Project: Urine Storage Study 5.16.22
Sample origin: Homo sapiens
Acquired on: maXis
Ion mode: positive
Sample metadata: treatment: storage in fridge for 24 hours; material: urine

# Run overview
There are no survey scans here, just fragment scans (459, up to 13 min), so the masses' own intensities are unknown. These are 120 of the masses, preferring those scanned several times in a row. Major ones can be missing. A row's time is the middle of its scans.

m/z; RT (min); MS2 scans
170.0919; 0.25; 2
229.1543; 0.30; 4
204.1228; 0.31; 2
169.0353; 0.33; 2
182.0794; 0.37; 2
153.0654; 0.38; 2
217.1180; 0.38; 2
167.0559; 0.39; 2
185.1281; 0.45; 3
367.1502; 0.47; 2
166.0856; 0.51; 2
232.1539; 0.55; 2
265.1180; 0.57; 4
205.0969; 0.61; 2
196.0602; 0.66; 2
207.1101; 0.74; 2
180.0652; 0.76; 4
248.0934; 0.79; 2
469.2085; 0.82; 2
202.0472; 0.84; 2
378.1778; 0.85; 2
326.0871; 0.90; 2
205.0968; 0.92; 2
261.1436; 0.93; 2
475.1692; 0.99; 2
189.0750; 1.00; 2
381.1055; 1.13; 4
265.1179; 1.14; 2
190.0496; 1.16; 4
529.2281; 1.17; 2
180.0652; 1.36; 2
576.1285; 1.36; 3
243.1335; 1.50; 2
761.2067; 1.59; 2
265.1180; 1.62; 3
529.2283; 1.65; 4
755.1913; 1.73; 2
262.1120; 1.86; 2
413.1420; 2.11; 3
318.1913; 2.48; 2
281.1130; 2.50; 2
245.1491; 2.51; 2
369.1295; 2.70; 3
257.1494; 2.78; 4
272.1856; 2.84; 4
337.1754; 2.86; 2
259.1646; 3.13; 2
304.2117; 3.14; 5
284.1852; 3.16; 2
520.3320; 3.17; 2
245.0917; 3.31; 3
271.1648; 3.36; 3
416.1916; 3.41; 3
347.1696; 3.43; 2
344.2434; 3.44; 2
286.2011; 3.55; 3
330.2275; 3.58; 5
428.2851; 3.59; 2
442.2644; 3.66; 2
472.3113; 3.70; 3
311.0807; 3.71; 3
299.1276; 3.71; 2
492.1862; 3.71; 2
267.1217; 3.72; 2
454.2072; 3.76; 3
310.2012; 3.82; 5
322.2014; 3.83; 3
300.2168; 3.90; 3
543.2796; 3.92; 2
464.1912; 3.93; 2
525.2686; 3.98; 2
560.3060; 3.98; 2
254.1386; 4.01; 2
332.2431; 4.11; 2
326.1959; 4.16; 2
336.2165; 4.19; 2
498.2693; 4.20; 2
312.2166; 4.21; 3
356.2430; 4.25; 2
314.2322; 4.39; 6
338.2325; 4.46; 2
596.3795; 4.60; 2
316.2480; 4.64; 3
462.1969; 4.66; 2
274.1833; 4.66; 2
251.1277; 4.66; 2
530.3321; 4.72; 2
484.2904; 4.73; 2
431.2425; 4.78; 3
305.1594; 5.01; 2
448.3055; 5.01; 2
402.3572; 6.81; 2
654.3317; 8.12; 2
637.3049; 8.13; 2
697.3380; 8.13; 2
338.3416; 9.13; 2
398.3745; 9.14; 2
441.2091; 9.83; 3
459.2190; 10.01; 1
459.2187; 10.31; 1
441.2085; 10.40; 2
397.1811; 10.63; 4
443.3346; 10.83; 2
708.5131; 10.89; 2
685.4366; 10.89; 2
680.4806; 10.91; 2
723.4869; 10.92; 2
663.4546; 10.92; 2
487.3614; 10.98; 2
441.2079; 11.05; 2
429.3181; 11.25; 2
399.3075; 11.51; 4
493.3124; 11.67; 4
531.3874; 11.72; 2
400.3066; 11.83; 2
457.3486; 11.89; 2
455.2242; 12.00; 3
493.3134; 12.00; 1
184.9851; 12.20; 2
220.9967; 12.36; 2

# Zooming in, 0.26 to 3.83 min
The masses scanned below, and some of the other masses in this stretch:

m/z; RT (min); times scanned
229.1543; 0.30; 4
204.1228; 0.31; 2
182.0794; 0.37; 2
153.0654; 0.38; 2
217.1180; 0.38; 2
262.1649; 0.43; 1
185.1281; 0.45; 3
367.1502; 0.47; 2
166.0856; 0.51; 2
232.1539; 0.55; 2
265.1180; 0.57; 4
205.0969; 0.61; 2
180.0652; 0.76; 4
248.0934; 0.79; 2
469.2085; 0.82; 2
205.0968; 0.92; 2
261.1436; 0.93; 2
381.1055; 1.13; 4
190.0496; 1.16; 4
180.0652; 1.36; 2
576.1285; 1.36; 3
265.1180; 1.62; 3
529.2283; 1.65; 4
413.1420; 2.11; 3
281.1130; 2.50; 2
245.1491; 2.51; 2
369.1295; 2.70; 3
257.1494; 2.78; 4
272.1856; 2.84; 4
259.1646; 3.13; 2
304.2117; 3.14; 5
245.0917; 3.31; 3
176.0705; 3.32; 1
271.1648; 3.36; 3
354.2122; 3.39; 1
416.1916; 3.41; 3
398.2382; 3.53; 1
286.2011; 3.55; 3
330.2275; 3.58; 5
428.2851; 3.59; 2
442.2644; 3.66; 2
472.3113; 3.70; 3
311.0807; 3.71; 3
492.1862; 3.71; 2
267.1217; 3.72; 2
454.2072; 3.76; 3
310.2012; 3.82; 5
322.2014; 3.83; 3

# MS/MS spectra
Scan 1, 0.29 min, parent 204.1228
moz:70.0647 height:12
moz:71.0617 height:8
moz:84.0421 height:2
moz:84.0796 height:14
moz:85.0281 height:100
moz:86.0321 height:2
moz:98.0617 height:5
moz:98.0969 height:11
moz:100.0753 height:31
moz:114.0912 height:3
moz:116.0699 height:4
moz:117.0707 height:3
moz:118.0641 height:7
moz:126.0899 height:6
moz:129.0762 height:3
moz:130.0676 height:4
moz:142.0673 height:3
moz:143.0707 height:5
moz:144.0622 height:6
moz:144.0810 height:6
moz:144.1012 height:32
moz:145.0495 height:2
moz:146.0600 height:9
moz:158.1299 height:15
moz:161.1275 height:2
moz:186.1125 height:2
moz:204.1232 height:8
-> Composition C9H18NO4+; not identified further.
Assigned peaks:
- 70.0647 C4H8N+
- 84.0796 C5H10N+
- 85.0281 C4H5O2+
- 98.0969 C6H12N+
- 100.0753 C5H10NO+
- 116.0699 C5H10NO2+
- 118.0641 C8H8N+
- 126.0899 C7H12NO+
- 144.1012 C7H14NO2+
- 204.1232 C9H18NO4+ precursor

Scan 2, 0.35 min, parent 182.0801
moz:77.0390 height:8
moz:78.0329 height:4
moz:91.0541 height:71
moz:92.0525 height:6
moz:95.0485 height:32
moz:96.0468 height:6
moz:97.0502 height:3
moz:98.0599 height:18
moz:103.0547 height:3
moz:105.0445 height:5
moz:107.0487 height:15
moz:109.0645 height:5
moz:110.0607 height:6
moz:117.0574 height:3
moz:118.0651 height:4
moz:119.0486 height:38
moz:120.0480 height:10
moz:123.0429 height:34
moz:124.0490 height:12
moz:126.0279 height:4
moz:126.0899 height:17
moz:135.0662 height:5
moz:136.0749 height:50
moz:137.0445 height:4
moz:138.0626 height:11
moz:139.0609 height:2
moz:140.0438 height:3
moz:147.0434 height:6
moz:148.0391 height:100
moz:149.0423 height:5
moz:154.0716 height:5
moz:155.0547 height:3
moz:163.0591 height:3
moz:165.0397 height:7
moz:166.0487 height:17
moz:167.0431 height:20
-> C9H11NO3, seen as [M+H]+; assigned to Tyrosine, NC(Cc1ccc(O)cc1)C(=O)O.
Assigned peaks:
- 77.0390 C6H5+ phenyl
- 91.0541 C7H7+ benzyl/tropylium
- 95.0485 C6H7O+
- 98.0599 C5H8NO+
- 107.0487 C7H7O+ hydroxybenzyl
- 109.0645 C7H9O+
- 118.0651 C8H8N+
- 119.0486 C8H7O+
- 123.0429 C7H7O2+
- 126.0899 C7H12NO+
- 136.0749 C8H10NO+ tyrosine immonium
- 147.0434 C9H7O2+
- 148.0391 C8H6NO2+
- 166.0487 C8H8NO3+
Chance of each structure for C9H11NO3 [M+H]+:
- 94% Tyrosine, NC(Cc1ccc(O)cc1)C(=O)O
- 6% other

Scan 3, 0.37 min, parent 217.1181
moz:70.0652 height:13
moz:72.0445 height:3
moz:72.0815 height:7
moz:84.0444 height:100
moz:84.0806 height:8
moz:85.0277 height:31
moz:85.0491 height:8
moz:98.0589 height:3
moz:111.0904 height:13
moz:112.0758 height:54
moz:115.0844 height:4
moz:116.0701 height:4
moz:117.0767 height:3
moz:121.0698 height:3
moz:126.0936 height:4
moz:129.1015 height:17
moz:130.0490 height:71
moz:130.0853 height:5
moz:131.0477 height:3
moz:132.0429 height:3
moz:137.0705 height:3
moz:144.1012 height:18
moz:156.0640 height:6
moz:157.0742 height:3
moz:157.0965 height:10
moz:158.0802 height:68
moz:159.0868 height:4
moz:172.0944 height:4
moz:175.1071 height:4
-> Likely formula C9H16N2O4 ([M+H]+, ion C9H17N2O4+). Likely class: Carboxylic acids and derivatives.
Assigned peaks:
- 70.0652 C4H8N+
- 84.0444 C4H6NO+
- 84.0806 C5H10N+
- 85.0277 C4H5O2+
- 111.0904 C6H11N2+
- 112.0758 C6H10NO+
- 129.1015 C6H13N2O+
- 130.0490 C5H8NO3+
- 130.0853 C6H12NO2+
- 144.1012 C7H14NO2+
- 156.0640 C7H10NO3+
- 157.0965 C7H13N2O2+
- 158.0802 C7H12NO3+
- 175.1071 C7H15N2O3+
Chance of each structure for C9H16N2O4 [M+H]+:
- 21% N-acetyltheanine, CCNC(=O)CCC(NC(C)=O)C(=O)O
- 79% other

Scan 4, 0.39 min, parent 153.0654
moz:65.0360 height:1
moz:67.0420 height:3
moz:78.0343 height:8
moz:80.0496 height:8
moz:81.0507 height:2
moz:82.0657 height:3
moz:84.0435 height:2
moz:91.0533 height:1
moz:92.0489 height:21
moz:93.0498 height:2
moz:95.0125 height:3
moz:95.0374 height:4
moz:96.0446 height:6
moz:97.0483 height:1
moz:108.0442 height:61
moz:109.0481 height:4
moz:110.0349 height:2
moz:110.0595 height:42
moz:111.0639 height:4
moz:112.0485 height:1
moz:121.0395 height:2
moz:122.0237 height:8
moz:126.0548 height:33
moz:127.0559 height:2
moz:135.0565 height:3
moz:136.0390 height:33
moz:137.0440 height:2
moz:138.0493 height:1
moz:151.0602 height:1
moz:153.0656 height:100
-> [M+H]+ of C7H8N2O2. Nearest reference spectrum N1-Methyl-2-pyridone-5-carboxamide, Cn1cc(C(=N)O)ccc1=O; the fit is partial, so an isomer is as likely.
Assigned peaks:
- 78.0343 C5H4N+
- 80.0496 C5H6N+
- 82.0657 C5H8N+
- 84.0435 C4H6NO+
- 92.0489 C6H6N+
- 108.0442 C6H6NO+
- 110.0595 C6H8NO+
- 122.0237 C6H4NO2+
- 136.0390 C7H6NO2+

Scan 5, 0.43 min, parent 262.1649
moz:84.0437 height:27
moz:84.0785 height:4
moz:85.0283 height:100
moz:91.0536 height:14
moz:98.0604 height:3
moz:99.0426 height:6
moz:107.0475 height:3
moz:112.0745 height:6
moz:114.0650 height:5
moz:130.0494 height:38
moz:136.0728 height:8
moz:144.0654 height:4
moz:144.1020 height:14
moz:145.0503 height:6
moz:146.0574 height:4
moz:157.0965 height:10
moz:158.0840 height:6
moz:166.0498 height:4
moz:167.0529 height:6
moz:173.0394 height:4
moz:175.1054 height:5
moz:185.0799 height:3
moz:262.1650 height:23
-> Lipid: CAR 5:0;O (C12H23NO5, [M+H]+).
Assigned peaks:
- 84.0437 C4H6NO+
- 85.0283 C4H5O2+
- 91.0536 C7H7+
- 99.0426 C5H7O2+
- 112.0745 C6H10NO+
- 130.0494 C5H8NO3+
- 144.0654 C6H10NO3+
- 144.1020 C7H14NO2+
- 262.1650 C12H24NO5+ precursor

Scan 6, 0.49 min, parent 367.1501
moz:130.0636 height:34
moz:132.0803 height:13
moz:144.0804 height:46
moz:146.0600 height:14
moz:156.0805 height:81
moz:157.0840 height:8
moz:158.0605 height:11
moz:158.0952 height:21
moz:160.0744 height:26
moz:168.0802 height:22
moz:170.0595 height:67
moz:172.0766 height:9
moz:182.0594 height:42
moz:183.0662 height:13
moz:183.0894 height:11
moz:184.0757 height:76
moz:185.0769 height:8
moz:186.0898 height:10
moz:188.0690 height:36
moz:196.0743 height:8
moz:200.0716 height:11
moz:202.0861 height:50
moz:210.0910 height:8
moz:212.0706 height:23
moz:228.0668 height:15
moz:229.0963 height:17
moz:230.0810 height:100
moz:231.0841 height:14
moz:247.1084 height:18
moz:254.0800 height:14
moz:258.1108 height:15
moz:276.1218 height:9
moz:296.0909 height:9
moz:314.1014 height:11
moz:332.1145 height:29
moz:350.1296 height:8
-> [M+H]+ of C17H22N2O7. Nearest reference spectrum 1-beta-D-Glucopyranosyl-L-tryptophan, NC(Cc1cn(C2OC(CO)C(O)C(O)C2O)c2ccccc12)C(=O)O; the fit is partial, so an isomer is as likely.
Assigned peaks:
- 130.0636 C9H8N+
- 132.0803 C9H10N+
- 144.0804 C10H10N+
- 146.0600 C9H8NO+
- 156.0805 C11H10N+
- 158.0952 C11H12N+
- 160.0744 C10H10NO+
- 168.0802 C12H10N+
- 170.0595 C11H8NO+
- 182.0594 C12H8NO+
- 184.0757 C12H10NO+
- 186.0898 C12H12NO+
- 188.0690 C11H10NO2+
- 196.0743 C13H10NO+
- 202.0861 C12H12NO2+
- 210.0910 C14H12NO+
- 229.0963 C13H13N2O2+
- 230.0810 C13H12NO3+
- 258.1108 C15H16NO3+
- 276.1218 C15H18NO4+
- 314.1014 C17H16NO5+

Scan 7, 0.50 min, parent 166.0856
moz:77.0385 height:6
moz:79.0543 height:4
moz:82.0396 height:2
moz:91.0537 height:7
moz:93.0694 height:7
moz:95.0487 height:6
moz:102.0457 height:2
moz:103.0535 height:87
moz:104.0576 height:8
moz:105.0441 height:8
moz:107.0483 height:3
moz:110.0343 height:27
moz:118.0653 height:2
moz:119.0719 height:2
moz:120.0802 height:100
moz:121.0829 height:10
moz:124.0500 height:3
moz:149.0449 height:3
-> [M+H]+ of C9H11NO2. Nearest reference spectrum Phenylalanine, NC(Cc1ccccc1)C(=O)O; the fit is partial, so an isomer is as likely.
Assigned peaks:
- 79.0543 C6H7+
- 91.0537 C7H7+
- 93.0694 C7H9+
- 95.0487 C6H7O+
- 103.0535 C8H7+
- 107.0483 C7H7O+
- 118.0653 C8H8N+
- 120.0802 C8H10N+

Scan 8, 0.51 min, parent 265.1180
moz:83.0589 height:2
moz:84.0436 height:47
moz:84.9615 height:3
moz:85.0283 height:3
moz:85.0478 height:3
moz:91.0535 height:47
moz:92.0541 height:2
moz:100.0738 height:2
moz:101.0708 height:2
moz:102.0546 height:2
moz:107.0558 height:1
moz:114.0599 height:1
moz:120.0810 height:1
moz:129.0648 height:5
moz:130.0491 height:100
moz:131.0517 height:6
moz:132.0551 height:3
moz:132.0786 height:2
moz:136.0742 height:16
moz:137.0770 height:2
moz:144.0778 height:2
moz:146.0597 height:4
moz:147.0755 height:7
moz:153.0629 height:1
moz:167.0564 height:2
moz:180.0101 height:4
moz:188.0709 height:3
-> [M+H]+ of Phenylacetylglutamine (C13H16N2O4); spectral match. NC(=O)CCC(NC(=O)Cc1ccccc1)C(=O)O.
Assigned peaks:
- 84.0436 C4H6NO+
- 91.0535 C7H7+ benzyl/tropylium
- 101.0708 C4H9N2O+
- 102.0546 C4H8NO2+
- 129.0648 C5H9N2O2+
- 130.0491 C5H8NO3+
- 136.0742 C8H10NO+
- 147.0755 C5H11N2O3+

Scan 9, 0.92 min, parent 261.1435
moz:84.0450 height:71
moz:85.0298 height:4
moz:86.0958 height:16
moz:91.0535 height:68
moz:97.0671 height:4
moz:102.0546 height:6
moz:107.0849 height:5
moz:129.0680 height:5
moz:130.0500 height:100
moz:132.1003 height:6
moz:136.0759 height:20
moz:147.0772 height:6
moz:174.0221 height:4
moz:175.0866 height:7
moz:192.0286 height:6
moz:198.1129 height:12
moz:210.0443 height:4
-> Likely formula C11H20N2O5 ([M+H]+, ion C11H21N2O5+). Likely class: Carboxylic acids and derivatives.
Assigned peaks:
- 84.0450 C4H6NO+
- 86.0958 C5H12N+
- 91.0535 C7H7+
- 102.0546 C4H8NO2+
- 107.0849 C8H11+
- 130.0500 C5H8NO3+
- 136.0759 C8H10NO+
- 175.0866 C10H11N2O+

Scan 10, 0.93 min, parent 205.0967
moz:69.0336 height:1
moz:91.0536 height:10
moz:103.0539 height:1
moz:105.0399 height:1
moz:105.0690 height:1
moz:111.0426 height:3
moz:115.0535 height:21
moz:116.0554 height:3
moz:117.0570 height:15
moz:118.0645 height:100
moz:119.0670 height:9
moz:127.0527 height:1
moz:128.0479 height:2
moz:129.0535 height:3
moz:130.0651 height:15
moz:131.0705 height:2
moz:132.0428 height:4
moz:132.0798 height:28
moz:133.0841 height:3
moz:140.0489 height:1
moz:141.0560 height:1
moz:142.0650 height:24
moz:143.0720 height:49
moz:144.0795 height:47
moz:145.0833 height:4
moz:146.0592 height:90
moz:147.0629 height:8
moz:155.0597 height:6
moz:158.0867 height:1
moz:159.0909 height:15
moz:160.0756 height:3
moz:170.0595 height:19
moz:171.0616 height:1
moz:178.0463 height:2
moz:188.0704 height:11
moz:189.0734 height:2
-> [M+H]+, C11H12N2O2, NC(Cc1c[nH]c2ccccc12)C(=O)O, Tryptophan [level 2].
Assigned peaks:
- 91.0536 C7H7+
- 115.0535 C9H7+
- 117.0570 C8H7N+•
- 118.0645 C8H8N+
- 127.0527 C10H7+
- 130.0651 C9H8N+ indolylmethyl (quinolinium)
- 132.0798 C9H10N+
- 142.0650 C10H8N+
- 143.0720 C10H9N+•
- 144.0795 C10H10N+
- 146.0592 C9H8NO+
- 159.0909 C10H11N2+ tryptophan immonium
- 170.0595 C11H8NO+
- 188.0704 C11H10NO2+

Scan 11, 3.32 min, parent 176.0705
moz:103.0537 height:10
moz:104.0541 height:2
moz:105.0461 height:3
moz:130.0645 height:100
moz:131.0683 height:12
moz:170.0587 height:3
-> [M+H]+ of C10H9NO2, probably Indole-3-acetic acid, O=C(O)Cc1c[nH]c2ccccc12.
Assigned peaks:
- 103.0537 C8H7+
- 130.0645 C9H8N+ indolylmethyl (quinolinium)
Chance of each structure for C10H9NO2 [M+H]+:
- 71% Indole-3-acetic acid, O=C(O)Cc1c[nH]c2ccccc12
- 29% other

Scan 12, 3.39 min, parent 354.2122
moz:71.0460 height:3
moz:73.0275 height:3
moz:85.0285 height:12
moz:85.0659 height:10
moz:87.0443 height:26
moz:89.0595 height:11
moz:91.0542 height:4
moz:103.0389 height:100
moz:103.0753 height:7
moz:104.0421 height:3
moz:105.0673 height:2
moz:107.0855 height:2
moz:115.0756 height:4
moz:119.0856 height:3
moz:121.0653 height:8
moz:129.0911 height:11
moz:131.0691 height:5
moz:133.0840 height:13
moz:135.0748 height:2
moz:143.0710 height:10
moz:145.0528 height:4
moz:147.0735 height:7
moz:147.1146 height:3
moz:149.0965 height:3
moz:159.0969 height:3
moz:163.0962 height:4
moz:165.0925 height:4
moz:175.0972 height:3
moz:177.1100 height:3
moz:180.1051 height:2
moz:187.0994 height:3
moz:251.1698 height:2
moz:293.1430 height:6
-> Tentatively C=CCOCCOCCOCCOCCOCCOCC(=O)O (C15H28O8, [M+NH4]+).
Assigned peaks:
- 85.0285 C4H5O2+
- 87.0443 C4H7O2+
- 89.0595 C4H9O2+
- 91.0542 C7H7+
- 103.0389 C4H7O3+
- 103.0753 C5H11O2+
- 129.0911 C7H13O2+
- 131.0691 C6H11O3+
- 163.0962 C7H15O4+
Chance of each structure for C15H28O8 [M+NH4]+:
- 63% C=CCOCCOCCOCCOCCOCCOCC(=O)O
- 37% other

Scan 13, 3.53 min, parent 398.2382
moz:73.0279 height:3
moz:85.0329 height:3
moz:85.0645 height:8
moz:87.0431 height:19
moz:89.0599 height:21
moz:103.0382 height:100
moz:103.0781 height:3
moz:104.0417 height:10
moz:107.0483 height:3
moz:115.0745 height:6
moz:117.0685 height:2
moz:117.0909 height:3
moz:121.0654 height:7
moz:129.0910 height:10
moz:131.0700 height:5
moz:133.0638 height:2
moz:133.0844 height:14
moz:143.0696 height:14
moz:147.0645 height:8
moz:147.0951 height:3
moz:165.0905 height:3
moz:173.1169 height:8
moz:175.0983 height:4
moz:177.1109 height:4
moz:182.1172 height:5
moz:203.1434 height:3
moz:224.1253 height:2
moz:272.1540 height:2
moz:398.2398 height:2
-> Tentatively C=CCOCCOCCOCCOCCOCCOCCOCC(=O)O (C17H32O9, [M+NH4]+).
Assigned peaks:
- 85.0645 C5H9O+
- 87.0431 C4H7O2+
- 89.0599 C4H9O2+
- 103.0382 C4H7O3+
- 115.0745 C6H11O2+
- 129.0910 C7H13O2+
- 131.0700 C6H11O3+
- 133.0844 C6H13O3+
- 143.0696 C7H11O3+
- 147.0645 C6H11O4+
- 173.1169 C9H17O3+
- 177.1109 C8H17O4+
- 182.1172 C10H16NO2+
- 398.2398 C17H36NO9+ precursor
Chance of each structure for C17H32O9 [M+NH4]+:
- 53% C=CCOCCOCCOCCOCCOCCOCCOCC(=O)O
- 47% other

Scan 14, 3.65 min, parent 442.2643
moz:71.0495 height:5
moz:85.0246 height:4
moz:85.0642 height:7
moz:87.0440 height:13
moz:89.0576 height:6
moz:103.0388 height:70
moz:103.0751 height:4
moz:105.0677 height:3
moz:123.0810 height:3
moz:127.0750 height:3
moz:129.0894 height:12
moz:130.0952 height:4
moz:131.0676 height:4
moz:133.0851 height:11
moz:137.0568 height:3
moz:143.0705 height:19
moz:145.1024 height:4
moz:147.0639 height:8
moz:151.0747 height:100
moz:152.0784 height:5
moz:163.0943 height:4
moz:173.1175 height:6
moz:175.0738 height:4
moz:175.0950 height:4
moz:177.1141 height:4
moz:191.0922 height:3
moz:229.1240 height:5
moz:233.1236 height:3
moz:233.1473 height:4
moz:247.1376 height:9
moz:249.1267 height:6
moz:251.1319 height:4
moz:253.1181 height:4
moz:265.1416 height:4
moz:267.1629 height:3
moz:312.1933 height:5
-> Ion formula probably C19H40NO10+.
Assigned peaks:
- 71.0495 C4H7O+
- 85.0642 C5H9O+
- 87.0440 C4H7O2+
- 103.0388 C4H7O3+
- 133.0851 C6H13O3+
- 143.0705 C7H11O3+
- 147.0639 C6H11O4+
- 151.0747 C9H11O2+
Chance of each structure for C19H36O10 [M+NH4]+:
- 49% C=CCOCCOCCOCCOCCOCCOCCOCCOCC(=O)O
- 51% other

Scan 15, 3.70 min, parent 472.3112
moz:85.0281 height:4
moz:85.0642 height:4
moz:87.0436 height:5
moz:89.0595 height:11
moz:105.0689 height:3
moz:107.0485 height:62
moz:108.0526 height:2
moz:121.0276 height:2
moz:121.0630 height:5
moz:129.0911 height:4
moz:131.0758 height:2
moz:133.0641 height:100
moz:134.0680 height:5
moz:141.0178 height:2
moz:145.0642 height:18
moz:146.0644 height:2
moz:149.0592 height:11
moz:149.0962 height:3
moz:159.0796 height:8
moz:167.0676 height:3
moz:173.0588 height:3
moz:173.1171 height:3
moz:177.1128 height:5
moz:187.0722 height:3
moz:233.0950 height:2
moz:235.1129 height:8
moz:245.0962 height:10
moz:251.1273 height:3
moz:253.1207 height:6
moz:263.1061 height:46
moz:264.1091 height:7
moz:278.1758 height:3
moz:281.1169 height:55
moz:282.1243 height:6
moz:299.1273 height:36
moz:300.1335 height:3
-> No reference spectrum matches. No formula scored well. Small ions: 89.0595 C4H9O2+, 87.0436 C4H7O2+.

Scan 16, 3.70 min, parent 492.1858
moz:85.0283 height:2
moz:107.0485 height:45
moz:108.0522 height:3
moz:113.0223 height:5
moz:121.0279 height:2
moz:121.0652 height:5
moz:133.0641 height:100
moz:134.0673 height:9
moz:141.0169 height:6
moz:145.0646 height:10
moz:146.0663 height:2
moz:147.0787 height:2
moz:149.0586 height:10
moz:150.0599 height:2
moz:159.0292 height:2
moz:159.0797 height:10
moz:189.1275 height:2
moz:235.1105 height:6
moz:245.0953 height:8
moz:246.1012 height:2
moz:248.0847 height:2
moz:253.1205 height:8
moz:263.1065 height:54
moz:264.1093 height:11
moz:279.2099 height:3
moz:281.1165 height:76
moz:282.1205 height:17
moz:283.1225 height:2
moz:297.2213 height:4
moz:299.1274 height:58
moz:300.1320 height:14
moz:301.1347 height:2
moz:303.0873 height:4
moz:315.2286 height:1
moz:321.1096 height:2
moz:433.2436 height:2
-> [M+NH4]+ of C24H26O10; a weak lead is Enterolactone 3''-glucuronide, O=C1OCC(Cc2cccc(OC3OC(C(=O)O)C(O)C(O)C3O)c2)C1Cc1cccc(O)c1 or something close to it.
Assigned peaks:
- 107.0485 C7H7O+
- 113.0223 C5H5O3+
- 133.0641 C9H9O+
- 141.0169 C6H5O4+
- 145.0646 C10H9O+
- 149.0586 C9H9O2+
- 159.0797 C11H11O+
- 235.1105 C17H15O+
- 245.0953 C18H13O+
- 253.1205 C17H17O2+
- 263.1065 C18H15O2+
- 281.1165 C18H17O3+
- 299.1274 C18H19O4+
Chance of each structure for C24H26O10 [M+NH4]+:
- 26% Enterolactone 3''-glucuronide, O=C1OCC(Cc2cccc(OC3OC(C(=O)O)C(O)C(O)C3O)c2)C1Cc1cccc(O)c1
- 24% Enterolactone 3'-glucuronide, O=C1OCC(Cc2cccc(O)c2)C1Cc1cccc(OC2OC(C(=O)O)C(O)C(O)C2O)c1
- 50% other

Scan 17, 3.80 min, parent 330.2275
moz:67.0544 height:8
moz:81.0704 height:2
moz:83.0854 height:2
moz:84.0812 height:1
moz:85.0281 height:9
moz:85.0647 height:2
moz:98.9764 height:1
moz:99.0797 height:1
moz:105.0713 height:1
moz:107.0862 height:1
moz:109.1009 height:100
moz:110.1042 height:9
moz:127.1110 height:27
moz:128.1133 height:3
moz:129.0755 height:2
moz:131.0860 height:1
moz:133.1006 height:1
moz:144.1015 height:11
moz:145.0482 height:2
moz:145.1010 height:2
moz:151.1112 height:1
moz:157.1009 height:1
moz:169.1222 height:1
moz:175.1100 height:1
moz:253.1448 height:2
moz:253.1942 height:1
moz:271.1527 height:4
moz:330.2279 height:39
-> Likely formula C17H31NO5 ([M+H]+, ion C17H32NO5+).
Assigned peaks:
- 67.0544 C5H7+
- 85.0281 C4H5O2+
- 109.1009 C8H13+
- 127.1110 C8H15O+
- 144.1015 C7H14NO2+
- 330.2279 C17H32NO5+ precursor

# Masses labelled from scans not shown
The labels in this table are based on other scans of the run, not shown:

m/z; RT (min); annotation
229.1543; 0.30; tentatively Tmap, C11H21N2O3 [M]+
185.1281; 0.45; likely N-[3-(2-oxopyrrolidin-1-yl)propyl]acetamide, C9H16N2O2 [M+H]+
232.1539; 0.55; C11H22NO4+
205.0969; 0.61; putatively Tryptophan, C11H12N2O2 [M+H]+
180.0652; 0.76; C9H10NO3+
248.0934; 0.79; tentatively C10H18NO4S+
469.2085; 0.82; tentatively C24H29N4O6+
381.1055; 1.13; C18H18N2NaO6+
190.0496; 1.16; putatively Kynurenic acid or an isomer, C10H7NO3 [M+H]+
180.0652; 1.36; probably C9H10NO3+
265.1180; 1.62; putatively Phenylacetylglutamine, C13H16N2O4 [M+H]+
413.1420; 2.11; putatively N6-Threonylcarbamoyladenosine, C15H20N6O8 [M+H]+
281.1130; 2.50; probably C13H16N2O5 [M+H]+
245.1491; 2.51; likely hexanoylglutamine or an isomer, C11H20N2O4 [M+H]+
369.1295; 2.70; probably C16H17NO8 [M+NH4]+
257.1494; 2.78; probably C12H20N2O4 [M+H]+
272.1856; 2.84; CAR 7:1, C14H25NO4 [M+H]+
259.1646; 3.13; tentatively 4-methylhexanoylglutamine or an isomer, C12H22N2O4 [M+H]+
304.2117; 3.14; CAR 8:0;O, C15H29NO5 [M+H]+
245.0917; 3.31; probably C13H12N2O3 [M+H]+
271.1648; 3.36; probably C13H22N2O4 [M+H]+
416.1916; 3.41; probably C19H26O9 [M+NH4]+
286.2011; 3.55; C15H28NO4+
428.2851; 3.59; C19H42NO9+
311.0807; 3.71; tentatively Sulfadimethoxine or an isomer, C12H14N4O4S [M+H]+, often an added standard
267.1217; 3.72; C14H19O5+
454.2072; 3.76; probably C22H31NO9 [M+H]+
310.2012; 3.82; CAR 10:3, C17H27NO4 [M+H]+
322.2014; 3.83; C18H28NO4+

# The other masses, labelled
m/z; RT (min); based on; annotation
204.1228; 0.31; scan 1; C9H18NO4+
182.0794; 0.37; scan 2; Tyrosine, C9H11NO3 [M+H]+
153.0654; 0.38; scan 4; tentatively N1-Methyl-2-pyridone-5-carboxamide or an isomer, C7H8N2O2 [M+H]+
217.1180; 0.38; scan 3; probably C9H16N2O4 [M+H]+
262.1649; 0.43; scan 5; CAR 5:0;O, C12H23NO5 [M+H]+
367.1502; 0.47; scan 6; tentatively 1-beta-D-Glucopyranosyl-L-tryptophan or an isomer, C17H22N2O7 [M+H]+
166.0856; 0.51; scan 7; tentatively Phenylalanine or an isomer, C9H11NO2 [M+H]+
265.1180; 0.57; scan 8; putatively Phenylacetylglutamine, C13H16N2O4 [M+H]+
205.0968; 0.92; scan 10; putatively Tryptophan, C11H12N2O2 [M+H]+
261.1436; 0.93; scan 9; probably C11H20N2O5 [M+H]+
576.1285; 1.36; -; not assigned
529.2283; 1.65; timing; probably [2M+H]+ of the molecule that gives 265.1180 (putatively Phenylacetylglutamine)
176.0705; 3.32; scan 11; likely Indole-3-acetic acid, C10H9NO2 [M+H]+
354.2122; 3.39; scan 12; tentatively C=CCOCCOCCOCCOCCOCCOCC(=O)O, C15H28O8 [M+NH4]+, usually a lab contaminant
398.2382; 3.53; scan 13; tentatively C=CCOCCOCCOCCOCCOCCOCCOCC(=O)O, C17H32O9 [M+NH4]+, usually a lab contaminant
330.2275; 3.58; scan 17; probably C17H31NO5 [M+H]+
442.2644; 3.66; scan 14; tentatively C19H40NO10+
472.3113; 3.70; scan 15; not assigned
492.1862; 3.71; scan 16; tentatively Enterolactone 3''-glucuronide or an isomer, C24H26O10 [M+NH4]+

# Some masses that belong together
- At 1.62 min, 2 masses probably come from one molecule, putatively Phenylacetylglutamine (C13H16N2O4): 265.1180 [M+H]+ and 529.2283 [2M+H]+.